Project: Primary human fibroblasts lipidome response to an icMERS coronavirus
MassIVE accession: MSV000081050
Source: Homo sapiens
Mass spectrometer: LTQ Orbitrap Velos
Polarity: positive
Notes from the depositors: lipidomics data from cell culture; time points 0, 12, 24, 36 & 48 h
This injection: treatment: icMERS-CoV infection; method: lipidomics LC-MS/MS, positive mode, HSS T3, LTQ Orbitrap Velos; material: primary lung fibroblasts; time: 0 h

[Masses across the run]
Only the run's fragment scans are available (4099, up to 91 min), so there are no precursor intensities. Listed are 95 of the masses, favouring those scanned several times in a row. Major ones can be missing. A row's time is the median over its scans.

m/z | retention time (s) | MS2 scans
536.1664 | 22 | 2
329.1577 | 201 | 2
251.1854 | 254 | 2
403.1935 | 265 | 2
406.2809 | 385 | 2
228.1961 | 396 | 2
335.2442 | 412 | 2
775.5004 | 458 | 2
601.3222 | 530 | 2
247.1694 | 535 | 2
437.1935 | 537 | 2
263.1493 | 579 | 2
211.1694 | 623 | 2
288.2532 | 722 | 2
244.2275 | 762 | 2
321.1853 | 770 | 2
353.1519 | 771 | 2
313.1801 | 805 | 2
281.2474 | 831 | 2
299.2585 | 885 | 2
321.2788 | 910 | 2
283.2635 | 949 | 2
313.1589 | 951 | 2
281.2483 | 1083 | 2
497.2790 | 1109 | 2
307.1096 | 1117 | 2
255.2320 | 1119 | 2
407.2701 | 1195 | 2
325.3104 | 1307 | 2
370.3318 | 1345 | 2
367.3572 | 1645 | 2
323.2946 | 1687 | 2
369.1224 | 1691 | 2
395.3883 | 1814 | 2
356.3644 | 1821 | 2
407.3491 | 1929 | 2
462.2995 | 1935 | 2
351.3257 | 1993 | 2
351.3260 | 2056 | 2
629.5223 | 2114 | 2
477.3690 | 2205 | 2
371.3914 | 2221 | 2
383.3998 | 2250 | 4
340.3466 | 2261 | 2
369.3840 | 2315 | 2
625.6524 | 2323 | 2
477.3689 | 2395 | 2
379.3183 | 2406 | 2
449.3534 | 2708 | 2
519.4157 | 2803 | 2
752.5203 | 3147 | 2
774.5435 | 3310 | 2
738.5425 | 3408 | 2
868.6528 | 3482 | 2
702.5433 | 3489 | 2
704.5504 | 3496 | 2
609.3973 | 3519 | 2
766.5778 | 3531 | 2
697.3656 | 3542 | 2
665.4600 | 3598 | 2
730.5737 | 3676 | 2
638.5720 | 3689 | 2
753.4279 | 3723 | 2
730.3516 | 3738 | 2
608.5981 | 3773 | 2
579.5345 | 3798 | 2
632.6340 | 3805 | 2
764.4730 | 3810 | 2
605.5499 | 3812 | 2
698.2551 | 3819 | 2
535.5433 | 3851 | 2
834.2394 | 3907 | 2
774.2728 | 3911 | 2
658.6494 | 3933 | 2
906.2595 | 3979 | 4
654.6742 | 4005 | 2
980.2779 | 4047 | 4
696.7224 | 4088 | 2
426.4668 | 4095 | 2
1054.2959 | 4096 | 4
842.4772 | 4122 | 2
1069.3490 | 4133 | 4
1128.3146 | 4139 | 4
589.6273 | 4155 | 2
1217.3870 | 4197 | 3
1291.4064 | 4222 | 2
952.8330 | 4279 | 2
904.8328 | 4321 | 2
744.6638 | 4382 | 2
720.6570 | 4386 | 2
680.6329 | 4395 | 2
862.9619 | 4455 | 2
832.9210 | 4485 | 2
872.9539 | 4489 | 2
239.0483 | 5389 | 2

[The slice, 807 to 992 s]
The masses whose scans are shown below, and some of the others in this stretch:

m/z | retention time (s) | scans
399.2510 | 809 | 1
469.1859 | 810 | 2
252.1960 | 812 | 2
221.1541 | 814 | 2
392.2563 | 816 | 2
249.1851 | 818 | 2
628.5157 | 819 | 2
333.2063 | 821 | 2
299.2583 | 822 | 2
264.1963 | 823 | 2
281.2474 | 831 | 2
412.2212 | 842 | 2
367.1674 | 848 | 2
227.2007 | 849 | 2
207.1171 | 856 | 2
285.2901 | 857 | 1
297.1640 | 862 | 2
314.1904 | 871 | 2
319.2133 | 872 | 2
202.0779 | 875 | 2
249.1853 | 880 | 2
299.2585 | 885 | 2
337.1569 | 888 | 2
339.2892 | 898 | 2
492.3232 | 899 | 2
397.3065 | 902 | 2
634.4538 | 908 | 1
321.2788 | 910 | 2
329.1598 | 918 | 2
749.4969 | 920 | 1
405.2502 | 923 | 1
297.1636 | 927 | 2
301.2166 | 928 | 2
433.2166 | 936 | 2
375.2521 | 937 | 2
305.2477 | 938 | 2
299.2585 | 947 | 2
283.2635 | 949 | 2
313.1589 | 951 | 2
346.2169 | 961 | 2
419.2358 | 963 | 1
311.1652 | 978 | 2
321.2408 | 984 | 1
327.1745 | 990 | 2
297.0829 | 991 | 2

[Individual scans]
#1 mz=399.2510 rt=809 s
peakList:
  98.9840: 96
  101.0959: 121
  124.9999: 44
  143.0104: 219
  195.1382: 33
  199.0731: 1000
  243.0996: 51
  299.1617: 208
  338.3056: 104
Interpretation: Tentative: Tri(butoxyethyl)phosphate (C18H39O7P, [M+H]+), CCCCOCCOP(=O)(OCCOCCCC)OCCOCCCC, or a close isomer. Class: Organic phosphoric acids and derivatives.
Peak formulas, by exact mass:
98.9840 = H4O4P+
101.0959 = C6H13O+
124.9999 = C2H6O4P+
143.0104 = C2H8O5P+
199.0731 = C6H16O5P+
243.0996 = C8H20O6P+ (loss of C10H20O)
299.1617 = C12H28O6P+ (loss of C6H12O)

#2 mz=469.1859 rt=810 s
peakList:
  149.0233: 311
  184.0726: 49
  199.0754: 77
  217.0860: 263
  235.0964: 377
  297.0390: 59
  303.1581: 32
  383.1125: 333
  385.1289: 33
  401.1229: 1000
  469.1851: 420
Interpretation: Ion formula probably C26H29O8+.
Peak formulas, by exact mass:
149.0233 = C8H5O3+
199.0754 = C13H11O2+
217.0860 = C13H13O3+
235.0964 = C13H15O4+
297.0390 = C16H9O6+ (loss of C10H20O2)
383.1125 = C21H19O7+ (loss of C5H10O)
401.1229 = C21H21O8+ (loss of C5H8)
469.1851 = C26H29O8+ (precursor)

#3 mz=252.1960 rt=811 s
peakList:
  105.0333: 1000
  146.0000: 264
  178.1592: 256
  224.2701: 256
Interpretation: The ion is C15H26NO2+.
Peak formulas, by exact mass:
105.0333 = C7H5O+
178.1592 = C12H20N+ (loss of C3H6O2)

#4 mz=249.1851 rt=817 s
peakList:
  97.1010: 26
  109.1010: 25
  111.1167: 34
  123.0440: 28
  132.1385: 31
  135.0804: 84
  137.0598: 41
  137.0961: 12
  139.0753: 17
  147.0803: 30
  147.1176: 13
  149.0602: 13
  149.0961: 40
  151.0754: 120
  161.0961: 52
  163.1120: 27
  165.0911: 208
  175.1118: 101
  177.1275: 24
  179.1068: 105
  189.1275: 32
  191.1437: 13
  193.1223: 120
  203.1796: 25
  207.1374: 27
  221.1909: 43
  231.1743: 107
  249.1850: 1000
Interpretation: C16H25O2+; most likely C16H24O2 as [M+H]+. No structure assigned. Class: Organooxygen compounds.
Peak formulas, by exact mass:
97.1010 = C7H13+ (loss of C9H12O2)
109.1010 = C8H13+ (loss of C8H12O2)
111.1167 = C8H15+ (loss of C8H10O2)
123.0440 = C7H7O2+ (loss of C9H18)
135.0804 = C9H11O+ (loss of C7H14O)
137.0598 = C8H9O2+ (loss of C8H16)
137.0961 = C9H13O+ (loss of C7H12O)
139.0753 = C8H11O2+ (loss of C8H14)
147.0803 = C10H11O+ (loss of C6H14O)
147.1176 = C11H15+ (loss of C5H10O2)
149.0602 = C9H9O2+ (loss of C7H16)
149.0961 = C10H13O+ (loss of C6H12O)
151.0754 = C9H11O2+ (loss of C7H14)
161.0961 = C11H13O+ (loss of C5H12O)
163.1120 = C11H15O+ (loss of C5H10O)
165.0911 = C10H13O2+ (loss of C6H12)
175.1118 = C12H15O+ (loss of C4H10O)
177.1275 = C12H17O+ (loss of C4H8O)
179.1068 = C11H15O2+ (loss of C5H10)
189.1275 = C13H17O+ (loss of C3H8O)
191.1437 = C13H19O+ (loss of C3H6O)
193.1223 = C12H17O2+ (loss of C4H8)
203.1796 = C15H23+ (loss of CH2O2)
207.1374 = C13H19O2+ (loss of C3H6)
221.1909 = C15H25O+ (loss of CO)
231.1743 = C16H23O+ (loss of H2O)
249.1850 = C16H25O2+ (precursor)

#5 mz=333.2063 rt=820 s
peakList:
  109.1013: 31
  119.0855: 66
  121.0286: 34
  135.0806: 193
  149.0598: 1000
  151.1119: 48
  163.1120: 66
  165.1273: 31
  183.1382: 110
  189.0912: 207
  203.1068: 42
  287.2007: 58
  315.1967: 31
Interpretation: The ion is C20H29O4+.
Peak formulas, by exact mass:
119.0855 = C9H11+
135.0806 = C9H11O+ (loss of C11H18O3)
149.0598 = C9H9O2+ (loss of C11H20O2)
151.1119 = C10H15O+ (loss of C10H14O3)
163.1120 = C11H15O+ (loss of C9H14O3)
183.1382 = C11H19O2+ (loss of C9H10O2)
189.0912 = C12H13O2+ (loss of C8H16O2)
203.1068 = C13H15O2+ (loss of C7H14O2)
287.2007 = C19H27O2+ (loss of CH2O2)

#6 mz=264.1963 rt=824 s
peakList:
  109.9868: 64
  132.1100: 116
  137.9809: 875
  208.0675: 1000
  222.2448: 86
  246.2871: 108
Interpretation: The ion is C16H26NO2+. A better scan would help confirm this. Much of the strong signal is not assigned to this ion.

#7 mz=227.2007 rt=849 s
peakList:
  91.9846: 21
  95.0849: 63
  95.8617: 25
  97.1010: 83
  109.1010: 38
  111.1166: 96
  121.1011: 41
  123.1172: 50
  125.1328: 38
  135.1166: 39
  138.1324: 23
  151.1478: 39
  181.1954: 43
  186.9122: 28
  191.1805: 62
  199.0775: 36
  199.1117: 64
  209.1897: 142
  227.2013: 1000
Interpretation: The ion is C14H27O2+.
Peak formulas, by exact mass:
95.0849 = C7H11+ (loss of C7H16O2)
97.1010 = C7H13+ (loss of C7H14O2)
109.1010 = C8H13+ (loss of C6H14O2)
111.1166 = C8H15+ (loss of C6H12O2)
121.1011 = C9H13+
123.1172 = C9H15+ (loss of C5H12O2)
125.1328 = C9H17+ (loss of C5H10O2)
151.1478 = C11H19+ (loss of C3H8O2)
181.1954 = C13H25+ (loss of CH2O2)
191.1805 = C14H23+ (loss of 2 H2O)
209.1897 = C14H25O+ (loss of H2O)
227.2013 = C14H27O2+ (precursor)

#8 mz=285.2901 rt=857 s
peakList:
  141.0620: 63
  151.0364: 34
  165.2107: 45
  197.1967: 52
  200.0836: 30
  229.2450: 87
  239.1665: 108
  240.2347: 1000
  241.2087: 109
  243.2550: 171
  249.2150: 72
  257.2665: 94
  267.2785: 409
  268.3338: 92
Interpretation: Ion formula probably C17H37N2O+. Much of the strong signal is not assigned to this ion.

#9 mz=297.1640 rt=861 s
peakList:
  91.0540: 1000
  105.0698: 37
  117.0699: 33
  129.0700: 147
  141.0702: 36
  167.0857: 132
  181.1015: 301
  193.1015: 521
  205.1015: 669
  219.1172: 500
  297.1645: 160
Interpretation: The ion is C23H21+.
Peak formulas, by exact mass:
91.0540 = C7H7+
129.0700 = C10H9+ (loss of C13H12)
167.0857 = C13H11+ (loss of C10H10)
181.1015 = C14H13+ (loss of C9H8)
193.1015 = C15H13+ (loss of C8H8)
205.1015 = C16H13+ (loss of C7H8)
219.1172 = C17H15+ (loss of C6H6)
297.1645 = C23H21+ (precursor)

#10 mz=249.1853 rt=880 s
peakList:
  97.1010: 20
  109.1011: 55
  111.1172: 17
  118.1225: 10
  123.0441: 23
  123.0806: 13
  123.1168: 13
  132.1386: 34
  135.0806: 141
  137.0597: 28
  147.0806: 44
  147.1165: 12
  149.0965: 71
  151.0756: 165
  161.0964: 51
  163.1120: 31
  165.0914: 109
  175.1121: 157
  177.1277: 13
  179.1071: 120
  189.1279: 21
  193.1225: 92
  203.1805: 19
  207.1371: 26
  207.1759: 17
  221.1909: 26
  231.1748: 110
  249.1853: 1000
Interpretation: C16H25O2+; most likely C16H24O2 as [M+H]+. No structure assigned.
Peak formulas, by exact mass:
97.1010 = C7H13+ (loss of C9H12O2)
109.1011 = C8H13+ (loss of C8H12O2)
111.1172 = C8H15+ (loss of C8H10O2)
123.0441 = C7H7O2+ (loss of C9H18)
123.0806 = C8H11O+ (loss of C8H14O)
123.1168 = C9H15+ (loss of C7H10O2)
135.0806 = C9H11O+ (loss of C7H14O)
137.0597 = C8H9O2+ (loss of C8H16)
147.0806 = C10H11O+ (loss of C6H14O)
147.1165 = C11H15+ (loss of C5H10O2)
149.0965 = C10H13O+ (loss of C6H12O)
151.0756 = C9H11O2+ (loss of C7H14)
161.0964 = C11H13O+ (loss of C5H12O)
163.1120 = C11H15O+ (loss of C5H10O)
165.0914 = C10H13O2+ (loss of C6H12)
175.1121 = C12H15O+ (loss of C4H10O)
177.1277 = C12H17O+ (loss of C4H8O)
179.1071 = C11H15O2+ (loss of C5H10)
189.1279 = C13H17O+ (loss of C3H8O)
193.1225 = C12H17O2+ (loss of C4H8)
203.1805 = C15H23+ (loss of CH2O2)
207.1371 = C13H19O2+ (loss of C3H6)
221.1909 = C15H25O+ (loss of CO)
231.1748 = C16H23O+ (loss of H2O)
249.1853 = C16H25O2+ (precursor)

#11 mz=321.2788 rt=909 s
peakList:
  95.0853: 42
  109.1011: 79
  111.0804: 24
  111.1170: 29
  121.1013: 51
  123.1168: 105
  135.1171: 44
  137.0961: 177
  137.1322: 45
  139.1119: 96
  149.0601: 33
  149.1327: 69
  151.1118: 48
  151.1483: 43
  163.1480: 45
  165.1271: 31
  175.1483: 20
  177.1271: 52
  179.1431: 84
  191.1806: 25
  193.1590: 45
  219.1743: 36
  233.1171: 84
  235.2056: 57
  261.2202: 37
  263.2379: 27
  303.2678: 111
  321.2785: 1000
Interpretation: C21H37O2+; most likely C21H36O2 as [M+H]+. No structure assigned.
Peak formulas, by exact mass:
95.0853 = C7H11+
109.1011 = C8H13+
111.0804 = C7H11O+
111.1170 = C8H15+
121.1013 = C9H13+
123.1168 = C9H15+ (loss of C12H22O2)
135.1171 = C10H15+ (loss of C11H22O2)
137.0961 = C9H13O+ (loss of C12H24O)
137.1322 = C10H17+ (loss of C11H20O2)
139.1119 = C9H15O+ (loss of C12H22O)
149.1327 = C11H17+ (loss of C10H20O2)
151.1118 = C10H15O+ (loss of C11H22O)
151.1483 = C11H19+ (loss of C10H18O2)
163.1480 = C12H19+ (loss of C9H18O2)
165.1271 = C11H17O+ (loss of C10H20O)
175.1483 = C13H19+ (loss of C8H18O2)
177.1271 = C12H17O+ (loss of C9H20O)
179.1431 = C12H19O+ (loss of C9H18O)
193.1590 = C13H21O+ (loss of C8H16O)
219.1743 = C15H23O+ (loss of C6H14O)
235.2056 = C16H27O+ (loss of C5H10O)
261.2202 = C18H29O+ (loss of C3H8O)
263.2379 = C18H31O+ (loss of C3H6O)
303.2678 = C21H35O+ (loss of H2O)
321.2785 = C21H37O2+ (precursor)

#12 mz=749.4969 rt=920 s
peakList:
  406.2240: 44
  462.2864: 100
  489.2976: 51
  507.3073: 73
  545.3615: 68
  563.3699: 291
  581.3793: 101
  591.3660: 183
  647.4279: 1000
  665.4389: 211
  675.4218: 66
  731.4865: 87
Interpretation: Formula candidates: C41H69N2O10+ 0.41. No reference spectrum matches.

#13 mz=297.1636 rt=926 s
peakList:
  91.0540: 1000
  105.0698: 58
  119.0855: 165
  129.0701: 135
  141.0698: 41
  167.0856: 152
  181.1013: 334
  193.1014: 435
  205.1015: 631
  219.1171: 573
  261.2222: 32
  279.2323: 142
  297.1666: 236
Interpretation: The ion is C23H21+.
Peak formulas, by exact mass:
91.0540 = C7H7+
105.0698 = C8H9+ (loss of C15H12)
119.0855 = C9H11+ (loss of C14H10)
129.0701 = C10H9+ (loss of C13H12)
141.0698 = C11H9+ (loss of C12H12)
167.0856 = C13H11+ (loss of C10H10)
181.1013 = C14H13+ (loss of C9H8)
193.1014 = C15H13+ (loss of C8H8)
205.1015 = C16H13+ (loss of C7H8)
219.1171 = C17H15+ (loss of C6H6)
297.1666 = C23H21+ (precursor)

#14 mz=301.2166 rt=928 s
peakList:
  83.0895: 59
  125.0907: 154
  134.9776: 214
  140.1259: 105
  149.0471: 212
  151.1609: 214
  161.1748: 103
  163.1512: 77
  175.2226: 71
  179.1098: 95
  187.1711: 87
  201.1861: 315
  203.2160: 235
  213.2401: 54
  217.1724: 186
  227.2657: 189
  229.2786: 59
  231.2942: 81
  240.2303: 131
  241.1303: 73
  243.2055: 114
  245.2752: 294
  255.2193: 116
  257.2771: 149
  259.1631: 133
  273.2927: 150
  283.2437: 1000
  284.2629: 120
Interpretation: The ion is C20H29O2+. A better scan would help confirm this. Much of the strong signal is not assigned to this ion.

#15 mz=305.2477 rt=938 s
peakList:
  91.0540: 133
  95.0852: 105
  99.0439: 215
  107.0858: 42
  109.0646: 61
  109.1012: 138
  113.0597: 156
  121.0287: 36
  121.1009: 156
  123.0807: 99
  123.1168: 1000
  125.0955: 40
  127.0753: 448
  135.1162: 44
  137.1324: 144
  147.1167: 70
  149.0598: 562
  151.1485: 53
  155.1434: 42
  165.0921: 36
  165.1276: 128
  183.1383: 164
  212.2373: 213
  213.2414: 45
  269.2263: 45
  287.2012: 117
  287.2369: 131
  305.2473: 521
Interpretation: The ion is C20H33O2+.
Peak formulas, by exact mass:
91.0540 = C7H7+
95.0852 = C7H11+
99.0439 = C5H7O2+
107.0858 = C8H11+ (loss of C12H22O2)
109.0646 = C7H9O+ (loss of C13H24O)
109.1012 = C8H13+ (loss of C12H20O2)
113.0597 = C6H9O2+ (loss of C14H24)
121.1009 = C9H13+ (loss of C11H20O2)
123.0807 = C8H11O+ (loss of C12H22O)
123.1168 = C9H15+ (loss of C11H18O2)
127.0753 = C7H11O2+ (loss of C13H22)
135.1162 = C10H15+ (loss of C10H18O2)
137.1324 = C10H17+ (loss of C10H16O2)
147.1167 = C11H15+ (loss of C9H18O2)
149.0598 = C9H9O2+ (loss of C11H24)
151.1485 = C11H19+ (loss of C9H14O2)
155.1434 = C10H19O+ (loss of C10H14O)
165.1276 = C11H17O+ (loss of C9H16O)
183.1383 = C11H19O2+ (loss of C9H14)
269.2263 = C20H29+ (loss of 2 H2O)
287.2369 = C20H31O+ (loss of H2O)
305.2473 = C20H33O2+ (precursor)

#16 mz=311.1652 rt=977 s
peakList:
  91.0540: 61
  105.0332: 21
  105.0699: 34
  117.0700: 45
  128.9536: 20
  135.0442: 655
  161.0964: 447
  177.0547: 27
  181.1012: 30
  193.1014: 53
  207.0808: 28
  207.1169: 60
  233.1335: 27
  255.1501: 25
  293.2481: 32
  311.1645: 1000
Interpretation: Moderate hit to Avobenzone, c1cc(C(=O)CC(=O)c2ccc(C(C)(C)C)cc2)ccc1OC; C20H22O3 as [M+H]+. The formula is firmer than the structure. (Linear 1,3-diarylpropanoids).
Peak formulas, by exact mass:
135.0442 = C8H7O2+ (loss of C12H16O)
161.0964 = C11H13O+ (loss of C9H10O2)
177.0547 = C10H9O3+ (loss of C10H14)
311.1645 = C20H23O3+ (precursor)

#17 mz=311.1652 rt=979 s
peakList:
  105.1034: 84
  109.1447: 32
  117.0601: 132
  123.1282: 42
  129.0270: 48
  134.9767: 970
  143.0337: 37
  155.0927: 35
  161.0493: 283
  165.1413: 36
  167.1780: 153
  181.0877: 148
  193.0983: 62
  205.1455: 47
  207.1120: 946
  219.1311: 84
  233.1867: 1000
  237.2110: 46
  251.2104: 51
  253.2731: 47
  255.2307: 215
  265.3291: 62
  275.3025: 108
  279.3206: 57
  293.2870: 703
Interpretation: The ion is C20H23O3+. A better scan would help confirm this. Much of the strong signal is not assigned to this ion.

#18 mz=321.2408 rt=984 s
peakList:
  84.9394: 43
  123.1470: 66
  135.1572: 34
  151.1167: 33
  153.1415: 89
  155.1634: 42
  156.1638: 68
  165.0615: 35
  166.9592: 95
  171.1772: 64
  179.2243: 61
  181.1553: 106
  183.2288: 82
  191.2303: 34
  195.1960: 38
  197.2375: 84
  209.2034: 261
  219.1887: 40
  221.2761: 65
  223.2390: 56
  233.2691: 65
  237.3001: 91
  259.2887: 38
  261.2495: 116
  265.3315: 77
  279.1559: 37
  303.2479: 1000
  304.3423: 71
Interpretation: Ion formula probably C18H34NaO3+. This ion alone may not settle the call. Much of the strong signal is not assigned to this ion.

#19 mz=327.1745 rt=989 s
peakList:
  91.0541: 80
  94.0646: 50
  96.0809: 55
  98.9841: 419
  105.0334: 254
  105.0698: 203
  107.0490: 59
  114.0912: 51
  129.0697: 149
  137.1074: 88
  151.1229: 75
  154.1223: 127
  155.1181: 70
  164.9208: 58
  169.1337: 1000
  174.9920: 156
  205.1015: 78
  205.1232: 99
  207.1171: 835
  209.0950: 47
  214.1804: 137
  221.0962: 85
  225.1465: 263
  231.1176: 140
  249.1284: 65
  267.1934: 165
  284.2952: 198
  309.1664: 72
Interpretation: Ion formula probably C24H23O+.

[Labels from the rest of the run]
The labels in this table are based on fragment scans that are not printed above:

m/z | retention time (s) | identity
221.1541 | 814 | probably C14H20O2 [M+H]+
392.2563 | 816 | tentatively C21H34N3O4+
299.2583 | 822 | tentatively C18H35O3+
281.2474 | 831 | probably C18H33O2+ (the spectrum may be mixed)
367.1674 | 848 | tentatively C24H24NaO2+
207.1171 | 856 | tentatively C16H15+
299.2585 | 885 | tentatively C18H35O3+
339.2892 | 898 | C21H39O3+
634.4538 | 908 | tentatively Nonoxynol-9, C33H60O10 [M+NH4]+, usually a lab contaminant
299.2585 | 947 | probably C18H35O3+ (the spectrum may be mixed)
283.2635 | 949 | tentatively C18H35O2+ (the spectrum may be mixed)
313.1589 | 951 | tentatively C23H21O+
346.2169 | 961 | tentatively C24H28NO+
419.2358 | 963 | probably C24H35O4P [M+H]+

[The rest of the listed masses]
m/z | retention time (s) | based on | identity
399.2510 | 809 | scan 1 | tentatively Tri(butoxyethyl)phosphate or an isomer, C18H39O7P [M+H]+, usually a lab contaminant
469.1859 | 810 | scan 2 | tentatively C26H29O8+
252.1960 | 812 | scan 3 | C15H26NO2+
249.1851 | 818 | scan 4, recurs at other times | probably C16H24O2 [M+H]+ (perhaps background, or a peak's tail)
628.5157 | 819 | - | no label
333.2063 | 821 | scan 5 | C20H29O4+
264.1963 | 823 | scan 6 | probably C16H26NO2+ (the spectrum may be mixed)
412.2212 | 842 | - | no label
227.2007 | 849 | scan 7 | C14H27O2+
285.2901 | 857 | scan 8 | tentatively C17H37N2O+ (the spectrum may be mixed)
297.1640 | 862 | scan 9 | C23H21+
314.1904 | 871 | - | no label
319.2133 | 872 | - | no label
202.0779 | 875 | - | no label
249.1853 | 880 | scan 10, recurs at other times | probably C16H24O2 [M+H]+ (perhaps background, or a peak's tail)
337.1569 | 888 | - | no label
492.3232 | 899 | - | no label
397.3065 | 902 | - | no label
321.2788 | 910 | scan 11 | probably C21H36O2 [M+H]+
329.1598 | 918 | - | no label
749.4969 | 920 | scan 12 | no label
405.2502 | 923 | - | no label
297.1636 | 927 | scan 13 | C23H21+
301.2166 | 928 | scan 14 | probably C20H29O2+ (the spectrum may be mixed)
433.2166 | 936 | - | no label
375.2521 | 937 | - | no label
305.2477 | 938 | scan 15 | C20H33O2+
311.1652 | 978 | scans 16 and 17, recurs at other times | tentatively Avobenzone or an isomer, C20H22O3 [M+H]+ (perhaps background, or a peak's tail)
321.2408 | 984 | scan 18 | tentatively C18H34NaO3+ (the spectrum may be mixed)
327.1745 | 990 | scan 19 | tentatively C24H23O+
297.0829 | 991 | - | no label